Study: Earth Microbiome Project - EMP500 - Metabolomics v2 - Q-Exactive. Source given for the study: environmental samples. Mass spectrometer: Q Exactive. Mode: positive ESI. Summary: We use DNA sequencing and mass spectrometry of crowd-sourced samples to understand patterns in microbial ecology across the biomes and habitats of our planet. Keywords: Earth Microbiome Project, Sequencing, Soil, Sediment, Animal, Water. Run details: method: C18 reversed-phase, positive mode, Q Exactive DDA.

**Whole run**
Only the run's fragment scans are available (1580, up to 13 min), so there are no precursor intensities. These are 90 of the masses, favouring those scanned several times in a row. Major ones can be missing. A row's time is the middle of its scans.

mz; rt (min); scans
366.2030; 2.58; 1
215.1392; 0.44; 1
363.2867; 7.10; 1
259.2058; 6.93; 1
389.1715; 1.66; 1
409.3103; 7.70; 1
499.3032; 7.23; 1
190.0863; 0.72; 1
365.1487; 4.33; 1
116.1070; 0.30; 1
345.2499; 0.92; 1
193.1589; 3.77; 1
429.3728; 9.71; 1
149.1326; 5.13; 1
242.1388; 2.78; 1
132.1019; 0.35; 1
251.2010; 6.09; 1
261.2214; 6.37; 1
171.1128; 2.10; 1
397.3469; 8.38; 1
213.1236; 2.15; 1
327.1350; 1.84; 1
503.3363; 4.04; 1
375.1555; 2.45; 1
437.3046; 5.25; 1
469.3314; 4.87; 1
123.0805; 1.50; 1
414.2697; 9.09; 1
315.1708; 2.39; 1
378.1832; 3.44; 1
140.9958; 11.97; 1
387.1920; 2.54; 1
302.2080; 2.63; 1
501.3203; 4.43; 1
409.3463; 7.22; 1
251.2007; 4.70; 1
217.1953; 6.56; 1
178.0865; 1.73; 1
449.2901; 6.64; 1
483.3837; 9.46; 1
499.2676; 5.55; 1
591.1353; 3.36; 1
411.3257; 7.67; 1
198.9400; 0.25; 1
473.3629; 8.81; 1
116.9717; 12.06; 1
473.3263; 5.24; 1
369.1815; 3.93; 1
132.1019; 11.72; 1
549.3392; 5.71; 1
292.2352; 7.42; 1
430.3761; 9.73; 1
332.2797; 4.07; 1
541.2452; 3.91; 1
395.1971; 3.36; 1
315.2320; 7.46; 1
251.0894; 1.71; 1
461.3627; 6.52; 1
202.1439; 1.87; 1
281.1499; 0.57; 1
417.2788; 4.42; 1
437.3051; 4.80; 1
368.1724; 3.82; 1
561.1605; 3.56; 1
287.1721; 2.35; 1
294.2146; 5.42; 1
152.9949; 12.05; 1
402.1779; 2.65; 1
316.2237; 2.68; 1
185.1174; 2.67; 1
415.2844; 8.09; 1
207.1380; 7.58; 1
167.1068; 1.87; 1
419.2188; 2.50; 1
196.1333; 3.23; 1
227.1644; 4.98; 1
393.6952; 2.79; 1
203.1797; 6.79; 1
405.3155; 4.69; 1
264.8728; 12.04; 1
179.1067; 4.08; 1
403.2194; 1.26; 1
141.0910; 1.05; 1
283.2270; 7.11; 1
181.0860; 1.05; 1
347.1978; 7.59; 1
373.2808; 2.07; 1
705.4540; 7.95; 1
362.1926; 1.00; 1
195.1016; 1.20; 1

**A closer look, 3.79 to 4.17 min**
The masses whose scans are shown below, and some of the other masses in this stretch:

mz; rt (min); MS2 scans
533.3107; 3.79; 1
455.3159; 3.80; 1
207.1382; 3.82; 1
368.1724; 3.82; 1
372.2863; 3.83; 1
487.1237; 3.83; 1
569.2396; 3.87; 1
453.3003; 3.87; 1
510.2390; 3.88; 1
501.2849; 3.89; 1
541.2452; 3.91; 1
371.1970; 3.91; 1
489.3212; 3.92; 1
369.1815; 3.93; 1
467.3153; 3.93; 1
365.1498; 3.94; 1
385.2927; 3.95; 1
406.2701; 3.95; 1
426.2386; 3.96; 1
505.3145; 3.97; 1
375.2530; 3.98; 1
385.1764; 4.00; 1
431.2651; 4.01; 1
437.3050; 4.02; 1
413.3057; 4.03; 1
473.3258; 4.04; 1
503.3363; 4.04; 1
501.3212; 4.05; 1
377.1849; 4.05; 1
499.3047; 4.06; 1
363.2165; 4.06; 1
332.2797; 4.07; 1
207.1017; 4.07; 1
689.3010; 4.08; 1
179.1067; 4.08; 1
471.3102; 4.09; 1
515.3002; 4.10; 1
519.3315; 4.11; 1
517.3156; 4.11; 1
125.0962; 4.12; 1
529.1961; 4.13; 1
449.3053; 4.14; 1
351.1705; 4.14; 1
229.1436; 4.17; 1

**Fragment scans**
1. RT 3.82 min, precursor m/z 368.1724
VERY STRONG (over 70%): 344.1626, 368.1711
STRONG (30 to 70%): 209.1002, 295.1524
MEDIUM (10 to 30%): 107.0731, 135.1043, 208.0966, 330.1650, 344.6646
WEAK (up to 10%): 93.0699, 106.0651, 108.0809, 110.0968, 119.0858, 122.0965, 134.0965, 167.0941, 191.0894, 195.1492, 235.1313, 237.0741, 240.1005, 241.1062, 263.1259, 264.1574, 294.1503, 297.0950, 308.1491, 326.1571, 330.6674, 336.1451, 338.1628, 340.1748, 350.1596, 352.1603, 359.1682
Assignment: Small ions: 134.0965 C9H12N+, 122.0965 C8H12N+, 108.0809 C7H10N+.

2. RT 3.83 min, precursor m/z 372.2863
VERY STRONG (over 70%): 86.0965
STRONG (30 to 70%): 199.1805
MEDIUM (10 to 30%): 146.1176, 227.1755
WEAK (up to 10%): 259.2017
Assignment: C19H38N3O4+; most likely C19H37N3O4 as [M+H]+. No structure assigned. (p = 0.99).
Fragment ions: m/z 86.0965 C5H12N+; m/z 146.1176 C7H16NO2+; m/z 199.1805 C11H23N2O+ (loss of C8H15NO3); m/z 227.1755 C12H23N2O2+ (loss of C7H15NO2); m/z 259.2017 C13H27N2O3+ (loss of C6H11NO)

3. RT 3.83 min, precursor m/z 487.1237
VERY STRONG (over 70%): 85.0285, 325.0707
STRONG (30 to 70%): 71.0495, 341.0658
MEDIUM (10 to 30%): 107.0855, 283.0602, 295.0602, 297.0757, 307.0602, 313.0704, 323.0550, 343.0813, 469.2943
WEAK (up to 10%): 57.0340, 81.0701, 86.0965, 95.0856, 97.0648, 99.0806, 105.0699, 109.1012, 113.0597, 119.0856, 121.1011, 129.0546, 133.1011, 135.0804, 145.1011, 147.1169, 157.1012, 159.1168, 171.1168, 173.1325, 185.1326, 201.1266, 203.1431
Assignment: Composition C24H23O11+; not identified further. (p = 0.98).
Fragment ions: m/z 57.0340 C3H5O+; m/z 71.0495 C4H7O+; m/z 81.0701 C6H9+; m/z 85.0285 C4H5O2+; m/z 95.0856 C7H11+; m/z 97.0648 C6H9O+; m/z 99.0806 C6H11O+; m/z 105.0699 C8H9+; m/z 107.0855 C8H11+; m/z 109.1012 C8H13+; m/z 113.0597 C6H9O2+; m/z 119.0856 C9H11+; m/z 129.0546 C6H9O3+; m/z 135.0804 C9H11O+; m/z 145.1011 C11H13+; m/z 157.1012 C12H13+; m/z 159.1168 C12H15+; m/z 171.1168 C13H15+; m/z 173.1325 C13H17+; m/z 185.1326 C14H17+; m/z 201.1266 C14H17O+; m/z 283.0602 C16H11O5+; m/z 295.0602 C17H11O5+ (loss of C7H12O6); m/z 297.0757 C17H13O5+ (loss of C7H10O6); m/z 307.0602 C18H11O5+ (loss of C6H12O6); m/z 313.0704 C17H13O6+ (loss of C7H10O5); m/z 323.0550 C18H11O6+ (loss of C6H12O5); m/z 325.0707 C18H13O6+ (loss of C6H10O5); m/z 341.0658 C18H13O7+ (loss of C6H10O4); m/z 343.0813 C18H15O7+ (loss of C6H8O4)

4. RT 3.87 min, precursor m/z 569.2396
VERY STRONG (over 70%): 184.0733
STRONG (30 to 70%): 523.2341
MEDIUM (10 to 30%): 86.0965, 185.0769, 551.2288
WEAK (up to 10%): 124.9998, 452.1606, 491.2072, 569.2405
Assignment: Losses from the precursor: H2O to 551.2288, CH2O2 to 523.2341. Small ions: 86.0965 C5H12N+. Ranked ion formulas (unconfirmed): C32H33N4O6+, score 0.32.

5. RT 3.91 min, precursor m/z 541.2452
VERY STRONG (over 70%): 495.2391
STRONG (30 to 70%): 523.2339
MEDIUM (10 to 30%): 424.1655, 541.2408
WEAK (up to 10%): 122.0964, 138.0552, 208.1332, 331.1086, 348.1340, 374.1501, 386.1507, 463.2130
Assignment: C31H33N4O5+; most likely C31H32N4O5 as [M+H]+. No structure assigned. (p = 0.92).
Fragment ions: m/z 331.1086 C20H15N2O3+; m/z 348.1340 C20H18N3O3+ (loss of C11H15NO2); m/z 374.1501 C22H20N3O3+ (loss of C9H13NO2); m/z 424.1655 C26H22N3O3+ (loss of C5H11NO2); m/z 463.2130 C29H27N4O2+ (loss of C2H6O3); m/z 495.2391 C30H31N4O3+ (loss of CH2O2); m/z 523.2339 C31H31N4O4+ (loss of H2O); m/z 541.2408 precursor

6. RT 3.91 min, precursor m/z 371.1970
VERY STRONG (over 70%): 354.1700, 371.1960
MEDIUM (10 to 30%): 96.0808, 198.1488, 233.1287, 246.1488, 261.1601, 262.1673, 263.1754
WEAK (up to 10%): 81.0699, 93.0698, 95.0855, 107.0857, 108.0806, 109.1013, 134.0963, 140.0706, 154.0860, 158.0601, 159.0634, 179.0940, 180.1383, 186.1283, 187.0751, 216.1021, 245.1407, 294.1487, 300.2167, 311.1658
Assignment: Ion formula probably C21H27N2O4+. (p = 0.87).
Fragment ions: m/z 93.0698 C7H9+; m/z 95.0855 C7H11+; m/z 96.0808 C6H10N+; m/z 140.0706 C7H10NO2+; m/z 154.0860 C8H12NO2+; m/z 180.1383 C11H18NO+ (loss of C10H9NO3); m/z 186.1283 C13H16N+ (loss of C8H11NO4); m/z 187.0751 C12H11O2+ (loss of C9H16N2O2); m/z 198.1488 C11H20NO2+ (loss of C10H7NO2); m/z 233.1287 C13H17N2O2+ (loss of C8H10O2); m/z 246.1488 C15H20NO2+ (loss of C6H7NO2); m/z 261.1601 C15H21N2O2+ (loss of C6H6O2); m/z 262.1673 C15H22N2O2+•; m/z 263.1754 C15H23N2O2+ (loss of C6H4O2); m/z 294.1487 C19H20NO2+ (loss of C2H7NO2); m/z 354.1700 C21H24NO4+ (loss of NH3); m/z 371.1960 precursor

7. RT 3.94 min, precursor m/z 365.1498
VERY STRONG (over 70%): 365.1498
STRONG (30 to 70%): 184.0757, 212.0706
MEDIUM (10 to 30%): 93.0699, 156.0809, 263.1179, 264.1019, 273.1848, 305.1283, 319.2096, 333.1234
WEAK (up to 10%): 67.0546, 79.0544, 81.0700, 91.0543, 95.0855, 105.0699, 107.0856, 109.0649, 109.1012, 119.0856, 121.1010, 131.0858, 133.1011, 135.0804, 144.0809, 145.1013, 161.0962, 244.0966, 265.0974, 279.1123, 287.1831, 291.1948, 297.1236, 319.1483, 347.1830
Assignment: Level 4: C21H20N2O4 | [M+H]+.
Fragment ions: m/z 67.0546 C5H7+; m/z 79.0544 C6H7+; m/z 81.0700 C6H9+; m/z 91.0543 C7H7+; m/z 93.0699 C7H9+; m/z 95.0855 C7H11+; m/z 105.0699 C8H9+; m/z 107.0856 C8H11+; m/z 109.0649 C7H9O+; m/z 109.1012 C8H13+; m/z 119.0856 C9H11+; m/z 131.0858 C10H11+; m/z 135.0804 C9H11O+; m/z 144.0809 C10H10N+; m/z 145.1013 C11H13+; m/z 156.0809 C11H10N+; m/z 161.0962 C11H13O+; m/z 184.0757 C12H10NO+ (loss of C9H11NO3); m/z 212.0706 C13H10NO2+ (loss of C8H11NO2); m/z 244.0966 C14H14NO3+ (loss of C7H7NO); m/z 263.1179 C17H15N2O+ (loss of C4H6O3); m/z 264.1019 C17H14NO2+ (loss of C4H7NO2); m/z 265.0974 C16H13N2O2+ (loss of C5H8O2); m/z 279.1123 C17H15N2O2+ (loss of C4H6O2); m/z 297.1236 C17H17N2O3+ (loss of C4H4O); m/z 305.1283 C19H17N2O2+ (loss of C2H4O2); m/z 333.1234 C20H17N2O3+ (loss of CH4O); m/z 365.1498 precursor

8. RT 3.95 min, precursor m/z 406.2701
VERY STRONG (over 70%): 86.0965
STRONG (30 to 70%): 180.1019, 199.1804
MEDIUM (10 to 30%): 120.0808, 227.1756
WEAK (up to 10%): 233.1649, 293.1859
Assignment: C22H36N3O4+; most likely C22H35N3O4 as [M+H]+. No structure assigned. (p = 1.00). Likely class: Polypeptides.
Fragment ions: m/z 86.0965 C5H12N+; m/z 120.0808 C8H10N+; m/z 180.1019 C10H14NO2+; m/z 199.1804 C11H23N2O+; m/z 227.1756 C12H23N2O2+ (loss of C10H13NO2); m/z 293.1859 C16H25N2O3+ (loss of C6H11NO)
Ranked candidates for C22H35N3O4 [M+H]+: COC(=O)C(Cc1ccccc1)NC(=O)C(CC(C)C)NC(=O)C(N)CC(C)C (in silico): 19%; not listed: 81%

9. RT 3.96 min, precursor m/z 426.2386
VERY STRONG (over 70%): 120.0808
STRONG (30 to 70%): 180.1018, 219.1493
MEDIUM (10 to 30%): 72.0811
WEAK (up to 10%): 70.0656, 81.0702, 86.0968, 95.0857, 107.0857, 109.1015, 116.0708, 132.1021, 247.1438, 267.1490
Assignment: C24H32N3O4+; most likely C24H31N3O4 as [M+H]+. No structure assigned. (p = 0.96). Likely class: Polypeptides.
Fragment ions: m/z 72.0811 C4H10N+; m/z 120.0808 C8H10N+; m/z 132.1021 C6H14NO2+; m/z 180.1018 C10H14NO2+; m/z 219.1493 C13H19N2O+; m/z 247.1438 C14H19N2O2+ (loss of C10H13NO2); m/z 267.1490 C17H19N2O+ (loss of C7H13NO3)
Ranked candidates for C24H31N3O4 [M+H]+: COC(=O)C(Cc1ccccc1)NC(=O)C(NC(=O)C(N)Cc1ccccc1)C(C)C (in silico): 15%; not listed: 85%

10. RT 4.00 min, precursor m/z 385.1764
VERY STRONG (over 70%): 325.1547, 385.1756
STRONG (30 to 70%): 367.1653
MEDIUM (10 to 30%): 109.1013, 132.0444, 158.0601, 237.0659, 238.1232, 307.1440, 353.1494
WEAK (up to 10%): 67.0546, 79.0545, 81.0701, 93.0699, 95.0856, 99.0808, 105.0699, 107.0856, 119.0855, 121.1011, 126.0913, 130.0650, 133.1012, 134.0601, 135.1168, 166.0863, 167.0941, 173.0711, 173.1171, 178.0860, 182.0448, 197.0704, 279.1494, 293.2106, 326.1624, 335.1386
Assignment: C21H25N2O5+; most likely C21H24N2O5 as [M+H]+. No structure assigned. (p = 0.82).
Fragment ions: m/z 67.0546 C5H7+; m/z 79.0545 C6H7+; m/z 81.0701 C6H9+; m/z 93.0699 C7H9+; m/z 95.0856 C7H11+; m/z 99.0808 C6H11O+; m/z 105.0699 C8H9+; m/z 107.0856 C8H11+; m/z 109.1013 C8H13+; m/z 119.0855 C9H11+; m/z 126.0913 C7H12NO+; m/z 130.0650 C9H8N+; m/z 132.0444 C8H6NO+; m/z 134.0601 C8H8NO+; m/z 158.0601 C10H8NO+; m/z 166.0863 C9H12NO2+; m/z 173.0711 C10H9N2O+; m/z 173.1171 C9H17O3+; m/z 178.0860 C10H12NO2+; m/z 182.0448 C8H8NO4+; m/z 197.0704 C12H9N2O+ (loss of C9H16O4); m/z 237.0659 C14H9N2O2+ (loss of C7H16O3); m/z 238.1232 C16H16NO+ (loss of C5H9NO4); m/z 279.1494 C18H19N2O+ (loss of C3H6O4); m/z 307.1440 C19H19N2O2+ (loss of C2H6O3); m/z 325.1547 C19H21N2O3+ (loss of C2H4O2); m/z 335.1386 C20H19N2O3+; m/z 353.1494 C20H21N2O4+ (loss of CH4O); m/z 367.1653 C21H23N2O4+ (loss of H2O); m/z 385.1756 precursor

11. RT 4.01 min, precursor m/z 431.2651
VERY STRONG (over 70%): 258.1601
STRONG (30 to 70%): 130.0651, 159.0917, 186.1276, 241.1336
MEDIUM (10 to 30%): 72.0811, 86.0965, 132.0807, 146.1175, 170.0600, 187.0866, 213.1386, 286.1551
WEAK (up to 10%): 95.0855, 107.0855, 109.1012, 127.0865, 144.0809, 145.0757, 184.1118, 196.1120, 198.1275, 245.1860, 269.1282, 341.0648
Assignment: C23H35N4O4+; most likely C23H34N4O4 as [M+H]+. No structure assigned. (p = 0.99).
Fragment ions: m/z 72.0811 C4H10N+; m/z 86.0965 C5H12N+; m/z 109.1012 C8H13+; m/z 127.0865 C6H11N2O+; m/z 130.0651 C9H8N+; m/z 132.0807 C9H10N+; m/z 144.0809 C10H10N+; m/z 145.0757 C9H9N2+; m/z 146.1175 C7H16NO2+; m/z 159.0917 C10H11N2+; m/z 170.0600 C11H8NO+; m/z 184.1118 C13H14N+; m/z 186.1276 C13H16N+; m/z 187.0866 C11H11N2O+; m/z 196.1120 C14H14N+; m/z 198.1275 C14H16N+; m/z 213.1386 C14H17N2+; m/z 241.1336 C15H17N2O+ (loss of C8H18N2O3); m/z 245.1860 C12H25N2O3+ (loss of C11H10N2O); m/z 258.1601 C15H20N3O+ (loss of C8H15NO3); m/z 269.1282 C16H17N2O2+ (loss of C7H18N2O2); m/z 286.1551 C16H20N3O2+ (loss of C7H15NO2)
Ranked candidates for C23H34N4O4 [M+H]+: COC(=O)C(CC(C)C)NC(=O)C(NC(=O)C(N)Cc1c[nH]c2ccccc12)C(C)C (in silico): 12%; CCC(C)C(NC(=O)C(NC(=O)C(N)Cc1c[nH]c2ccccc12)C(C)C)C(=O)OC (in silico): 5%; not listed: 83%

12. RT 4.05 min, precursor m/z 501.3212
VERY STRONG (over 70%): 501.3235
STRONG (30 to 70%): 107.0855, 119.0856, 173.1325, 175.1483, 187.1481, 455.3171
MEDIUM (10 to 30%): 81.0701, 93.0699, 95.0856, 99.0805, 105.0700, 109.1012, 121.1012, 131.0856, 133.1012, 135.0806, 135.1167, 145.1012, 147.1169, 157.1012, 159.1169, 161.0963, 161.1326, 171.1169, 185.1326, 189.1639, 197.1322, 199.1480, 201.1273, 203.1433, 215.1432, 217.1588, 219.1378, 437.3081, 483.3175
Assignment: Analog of ilexgeninA (CC1CCC2(C(=O)O)CCC3(C)C(=CCC4C5(C)CCC(O)C(C)(C(=O)O)C5CCC43C)C2C1(C)O); mass difference -2.0157, -H2. 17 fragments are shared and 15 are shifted. That gives C30H44O6 ([M+H]+). The scaffold is a hypothesis.
Fragment ions: m/z 81.0701 C6H9+; m/z 93.0699 C7H9+; m/z 95.0856 C7H11+; m/z 105.0700 C8H9+; m/z 107.0855 C8H11+; m/z 109.1012 C8H13+; m/z 119.0856 C9H11+; m/z 131.0856 C10H11+; m/z 145.1012 C11H13+; m/z 157.1012 C12H13+; m/z 159.1169 C12H15+; m/z 161.1326 C12H17+; m/z 171.1169 C13H15+; m/z 173.1325 C13H17+; m/z 175.1483 C13H19+; m/z 185.1326 C14H17+; m/z 187.1481 C14H19+; m/z 189.1639 C14H21+; m/z 197.1322 C15H17+; m/z 199.1480 C15H19+; m/z 217.1588 C15H21O+; m/z 219.1378 C14H19O2+; m/z 501.3235 precursor

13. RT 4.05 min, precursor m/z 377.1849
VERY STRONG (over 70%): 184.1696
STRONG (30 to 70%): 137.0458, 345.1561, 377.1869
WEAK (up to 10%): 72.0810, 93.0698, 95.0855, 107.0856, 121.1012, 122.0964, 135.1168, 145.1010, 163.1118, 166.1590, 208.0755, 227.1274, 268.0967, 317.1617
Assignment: Small ions: 166.1590 C11H20N+, 163.1118 C11H15O+, 137.0458 C5H5N4O+, 122.0964 C8H12N+.

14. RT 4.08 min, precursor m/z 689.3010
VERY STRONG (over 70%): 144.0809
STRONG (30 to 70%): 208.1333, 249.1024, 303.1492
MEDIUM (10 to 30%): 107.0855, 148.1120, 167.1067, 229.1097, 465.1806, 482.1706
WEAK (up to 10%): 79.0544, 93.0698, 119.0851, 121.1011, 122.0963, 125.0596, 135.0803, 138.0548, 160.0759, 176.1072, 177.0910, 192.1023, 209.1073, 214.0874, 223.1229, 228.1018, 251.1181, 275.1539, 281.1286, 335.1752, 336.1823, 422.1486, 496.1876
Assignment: Small ions: 148.1120 C10H14N+, 144.0809 C10H10N+, 135.0803 C9H11O+, 122.0963 C8H12N+, 119.0851 C9H11+, 107.0855 C8H11+. Ranked ion formulas (unconfirmed): C37H45N4O7S+, score 0.11.

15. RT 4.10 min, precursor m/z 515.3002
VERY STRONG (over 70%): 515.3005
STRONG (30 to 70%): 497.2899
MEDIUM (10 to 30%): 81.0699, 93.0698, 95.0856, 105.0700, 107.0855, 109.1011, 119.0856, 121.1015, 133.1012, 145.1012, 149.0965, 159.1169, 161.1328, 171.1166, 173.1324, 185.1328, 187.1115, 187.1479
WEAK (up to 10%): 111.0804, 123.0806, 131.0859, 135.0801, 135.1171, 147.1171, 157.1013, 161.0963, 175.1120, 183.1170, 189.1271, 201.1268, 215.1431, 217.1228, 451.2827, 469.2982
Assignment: Composition C30H43O7+; not identified further. (p = 0.99).
Fragment ions: m/z 81.0699 C6H9+; m/z 93.0698 C7H9+; m/z 95.0856 C7H11+; m/z 105.0700 C8H9+; m/z 107.0855 C8H11+; m/z 109.1011 C8H13+; m/z 111.0804 C7H11O+; m/z 119.0856 C9H11+; m/z 123.0806 C8H11O+; m/z 131.0859 C10H11+; m/z 135.0801 C9H11O+; m/z 145.1012 C11H13+; m/z 149.0965 C10H13O+; m/z 157.1013 C12H13+; m/z 159.1169 C12H15+; m/z 161.0963 C11H13O+; m/z 161.1328 C12H17+; m/z 171.1166 C13H15+; m/z 173.1324 C13H17+; m/z 175.1120 C12H15O+; m/z 183.1170 C14H15+; m/z 185.1328 C14H17+; m/z 187.1115 C13H15O+; m/z 187.1479 C14H19+; m/z 189.1271 C13H17O+; m/z 201.1268 C14H17O+; m/z 215.1431 C15H19O+; m/z 217.1228 C14H17O2+; m/z 497.2899 C30H41O6+ (loss of H2O); m/z 515.3005 precursor

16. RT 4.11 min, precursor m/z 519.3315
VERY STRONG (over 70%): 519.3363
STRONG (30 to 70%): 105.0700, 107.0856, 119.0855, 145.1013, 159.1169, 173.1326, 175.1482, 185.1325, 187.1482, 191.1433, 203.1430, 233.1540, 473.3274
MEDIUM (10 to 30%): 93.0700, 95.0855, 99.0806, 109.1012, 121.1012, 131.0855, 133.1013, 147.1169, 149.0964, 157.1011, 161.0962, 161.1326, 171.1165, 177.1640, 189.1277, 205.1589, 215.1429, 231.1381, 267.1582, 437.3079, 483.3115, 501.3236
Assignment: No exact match. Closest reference: Arjungenin, CC1(C)CCC2(C(=O)O)CCC3(C)C(=CCC4C5(C)CC(O)C(O)C(C)(CO)C5CCC43C)C2C1O ([M+H-H2O]+ 487.3418), shifted by +31.9898 (+O2). (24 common, 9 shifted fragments) Ion formula C30H47O7+. Treat the relationship as a lead only.
Fragment ions: m/z 93.0700 C7H9+; m/z 95.0855 C7H11+; m/z 105.0700 C8H9+; m/z 109.1012 C8H13+; m/z 119.0855 C9H11+; m/z 131.0855 C10H11+; m/z 145.1013 C11H13+; m/z 157.1011 C12H13+; m/z 159.1169 C12H15+; m/z 161.1326 C12H17+; m/z 171.1165 C13H15+; m/z 173.1326 C13H17+; m/z 175.1482 C13H19+; m/z 185.1325 C14H17+; m/z 187.1482 C14H19+; m/z 189.1277 C13H17O+; m/z 191.1433 C13H19O+; m/z 205.1589 C14H21O+; m/z 231.1381 C15H19O2+; m/z 233.1540 C15H21O2+; m/z 473.3274 C29H45O5+ (loss of CH2O2); m/z 483.3115 C30H43O5+ (loss of 2 H2O); m/z 519.3363 precursor

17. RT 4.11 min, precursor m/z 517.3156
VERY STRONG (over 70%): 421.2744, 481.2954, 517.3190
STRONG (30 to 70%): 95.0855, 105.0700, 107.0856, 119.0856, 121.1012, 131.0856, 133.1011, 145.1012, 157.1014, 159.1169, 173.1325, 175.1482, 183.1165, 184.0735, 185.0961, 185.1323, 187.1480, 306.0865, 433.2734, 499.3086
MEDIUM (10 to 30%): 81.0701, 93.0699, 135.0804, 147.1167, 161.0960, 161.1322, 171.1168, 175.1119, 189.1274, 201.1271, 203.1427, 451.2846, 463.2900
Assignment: Formula only (level 4): C30H44O7, [M+H]+.
Fragment ions: m/z 81.0701 C6H9+; m/z 93.0699 C7H9+; m/z 95.0855 C7H11+; m/z 105.0700 C8H9+; m/z 107.0856 C8H11+; m/z 119.0856 C9H11+; m/z 131.0856 C10H11+; m/z 135.0804 C9H11O+; m/z 145.1012 C11H13+; m/z 157.1014 C12H13+; m/z 159.1169 C12H15+; m/z 161.0960 C11H13O+; m/z 161.1322 C12H17+; m/z 171.1168 C13H15+; m/z 173.1325 C13H17+; m/z 175.1119 C12H15O+; m/z 175.1482 C13H19+; m/z 183.1165 C14H15+; m/z 185.0961 C13H13O+; m/z 185.1323 C14H17+; m/z 187.1480 C14H19+; m/z 189.1274 C13H17O+; m/z 201.1271 C14H17O+; m/z 203.1427 C14H19O+; m/z 421.2744 C28H37O3+; m/z 433.2734 C29H37O3+; m/z 451.2846 C29H39O4+; m/z 481.2954 C30H41O5+ (loss of 2 H2O); m/z 517.3190 precursor

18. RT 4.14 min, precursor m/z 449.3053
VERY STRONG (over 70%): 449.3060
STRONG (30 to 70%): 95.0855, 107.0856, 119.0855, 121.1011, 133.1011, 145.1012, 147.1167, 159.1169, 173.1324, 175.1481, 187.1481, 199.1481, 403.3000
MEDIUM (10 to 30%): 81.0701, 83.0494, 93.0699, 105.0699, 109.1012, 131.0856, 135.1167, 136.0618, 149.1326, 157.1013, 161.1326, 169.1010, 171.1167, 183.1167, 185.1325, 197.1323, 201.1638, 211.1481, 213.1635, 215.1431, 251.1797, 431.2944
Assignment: Level 3: related to the [M+H]+ ion of Dysolenticin B, CC(C)=CC1C=C(C2CCC3(C)C4=CCC5C(C)(C)C(=O)CCC5(C)C4CCC23C)C(=O)O1, with -H2 (-2.0157 Da). (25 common, 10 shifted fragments) So [M+H]+ of C30H40O3. The formula is firmer than the structure.
Fragment ions: m/z 105.0699 C8H9+; m/z 107.0856 C8H11+; m/z 119.0855 C9H11+; m/z 131.0856 C10H11+; m/z 145.1012 C11H13+; m/z 149.1326 C11H17+; m/z 157.1013 C12H13+; m/z 159.1169 C12H15+; m/z 161.1326 C12H17+; m/z 169.1010 C13H13+; m/z 171.1167 C13H15+; m/z 173.1324 C13H17+; m/z 175.1481 C13H19+; m/z 183.1167 C14H15+; m/z 185.1325 C14H17+; m/z 187.1481 C14H19+; m/z 197.1323 C15H17+; m/z 199.1481 C15H19+; m/z 201.1638 C15H21+; m/z 211.1481 C16H19+; m/z 213.1635 C16H21+; m/z 215.1431 C15H19O+; m/z 251.1797 C19H23+ (loss of C11H18O3); m/z 403.3000 C29H39O+ (loss of CH2O2); m/z 431.2944 C30H39O2+ (loss of H2O); m/z 449.3060 precursor

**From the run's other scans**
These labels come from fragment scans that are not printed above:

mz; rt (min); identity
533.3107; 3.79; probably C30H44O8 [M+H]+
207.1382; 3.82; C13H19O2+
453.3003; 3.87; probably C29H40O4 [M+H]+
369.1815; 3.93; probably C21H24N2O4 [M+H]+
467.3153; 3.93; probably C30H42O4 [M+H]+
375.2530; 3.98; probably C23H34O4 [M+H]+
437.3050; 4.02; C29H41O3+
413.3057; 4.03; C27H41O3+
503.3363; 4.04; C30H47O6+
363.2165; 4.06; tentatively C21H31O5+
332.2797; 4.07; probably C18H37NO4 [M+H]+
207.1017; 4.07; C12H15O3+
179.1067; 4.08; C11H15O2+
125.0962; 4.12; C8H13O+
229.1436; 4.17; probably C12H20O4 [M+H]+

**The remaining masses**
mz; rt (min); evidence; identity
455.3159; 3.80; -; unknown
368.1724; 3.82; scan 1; unknown
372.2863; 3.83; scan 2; probably C19H37N3O4 [M+H]+
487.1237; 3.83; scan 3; C24H23O11+
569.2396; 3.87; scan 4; unknown
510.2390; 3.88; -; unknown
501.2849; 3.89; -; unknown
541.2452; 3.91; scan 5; probably C31H32N4O5 [M+H]+
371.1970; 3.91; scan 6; tentatively C21H27N2O4+
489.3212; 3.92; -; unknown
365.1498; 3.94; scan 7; probably C21H20N2O4 [M+H]+
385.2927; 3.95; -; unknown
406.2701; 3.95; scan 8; probably C22H35N3O4 [M+H]+
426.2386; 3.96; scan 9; probably C24H31N3O4 [M+H]+
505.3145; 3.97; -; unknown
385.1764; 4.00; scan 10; probably C21H24N2O5 [M+H]+
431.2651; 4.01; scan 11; probably C23H34N4O4 [M+H]+
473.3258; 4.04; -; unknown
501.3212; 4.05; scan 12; probably C30H44O6 [M+H]+
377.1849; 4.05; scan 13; unknown
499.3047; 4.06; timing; probably [M+H-H2O]+ of the molecule that gives 517.3156 (C30H44O7)
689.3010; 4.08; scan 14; unknown
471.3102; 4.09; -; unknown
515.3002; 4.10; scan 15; C30H43O7+
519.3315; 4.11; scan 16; C30H47O7+
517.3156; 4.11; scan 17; probably C30H44O7 [M+H]+
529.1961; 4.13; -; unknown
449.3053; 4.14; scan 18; probably C30H40O3 [M+H]+
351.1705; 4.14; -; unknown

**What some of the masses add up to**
- At 4.11 min, 2 masses probably come from one molecule, C30H44O7: 517.3156 [M+H]+ and 499.3047 [M+H-H2O]+.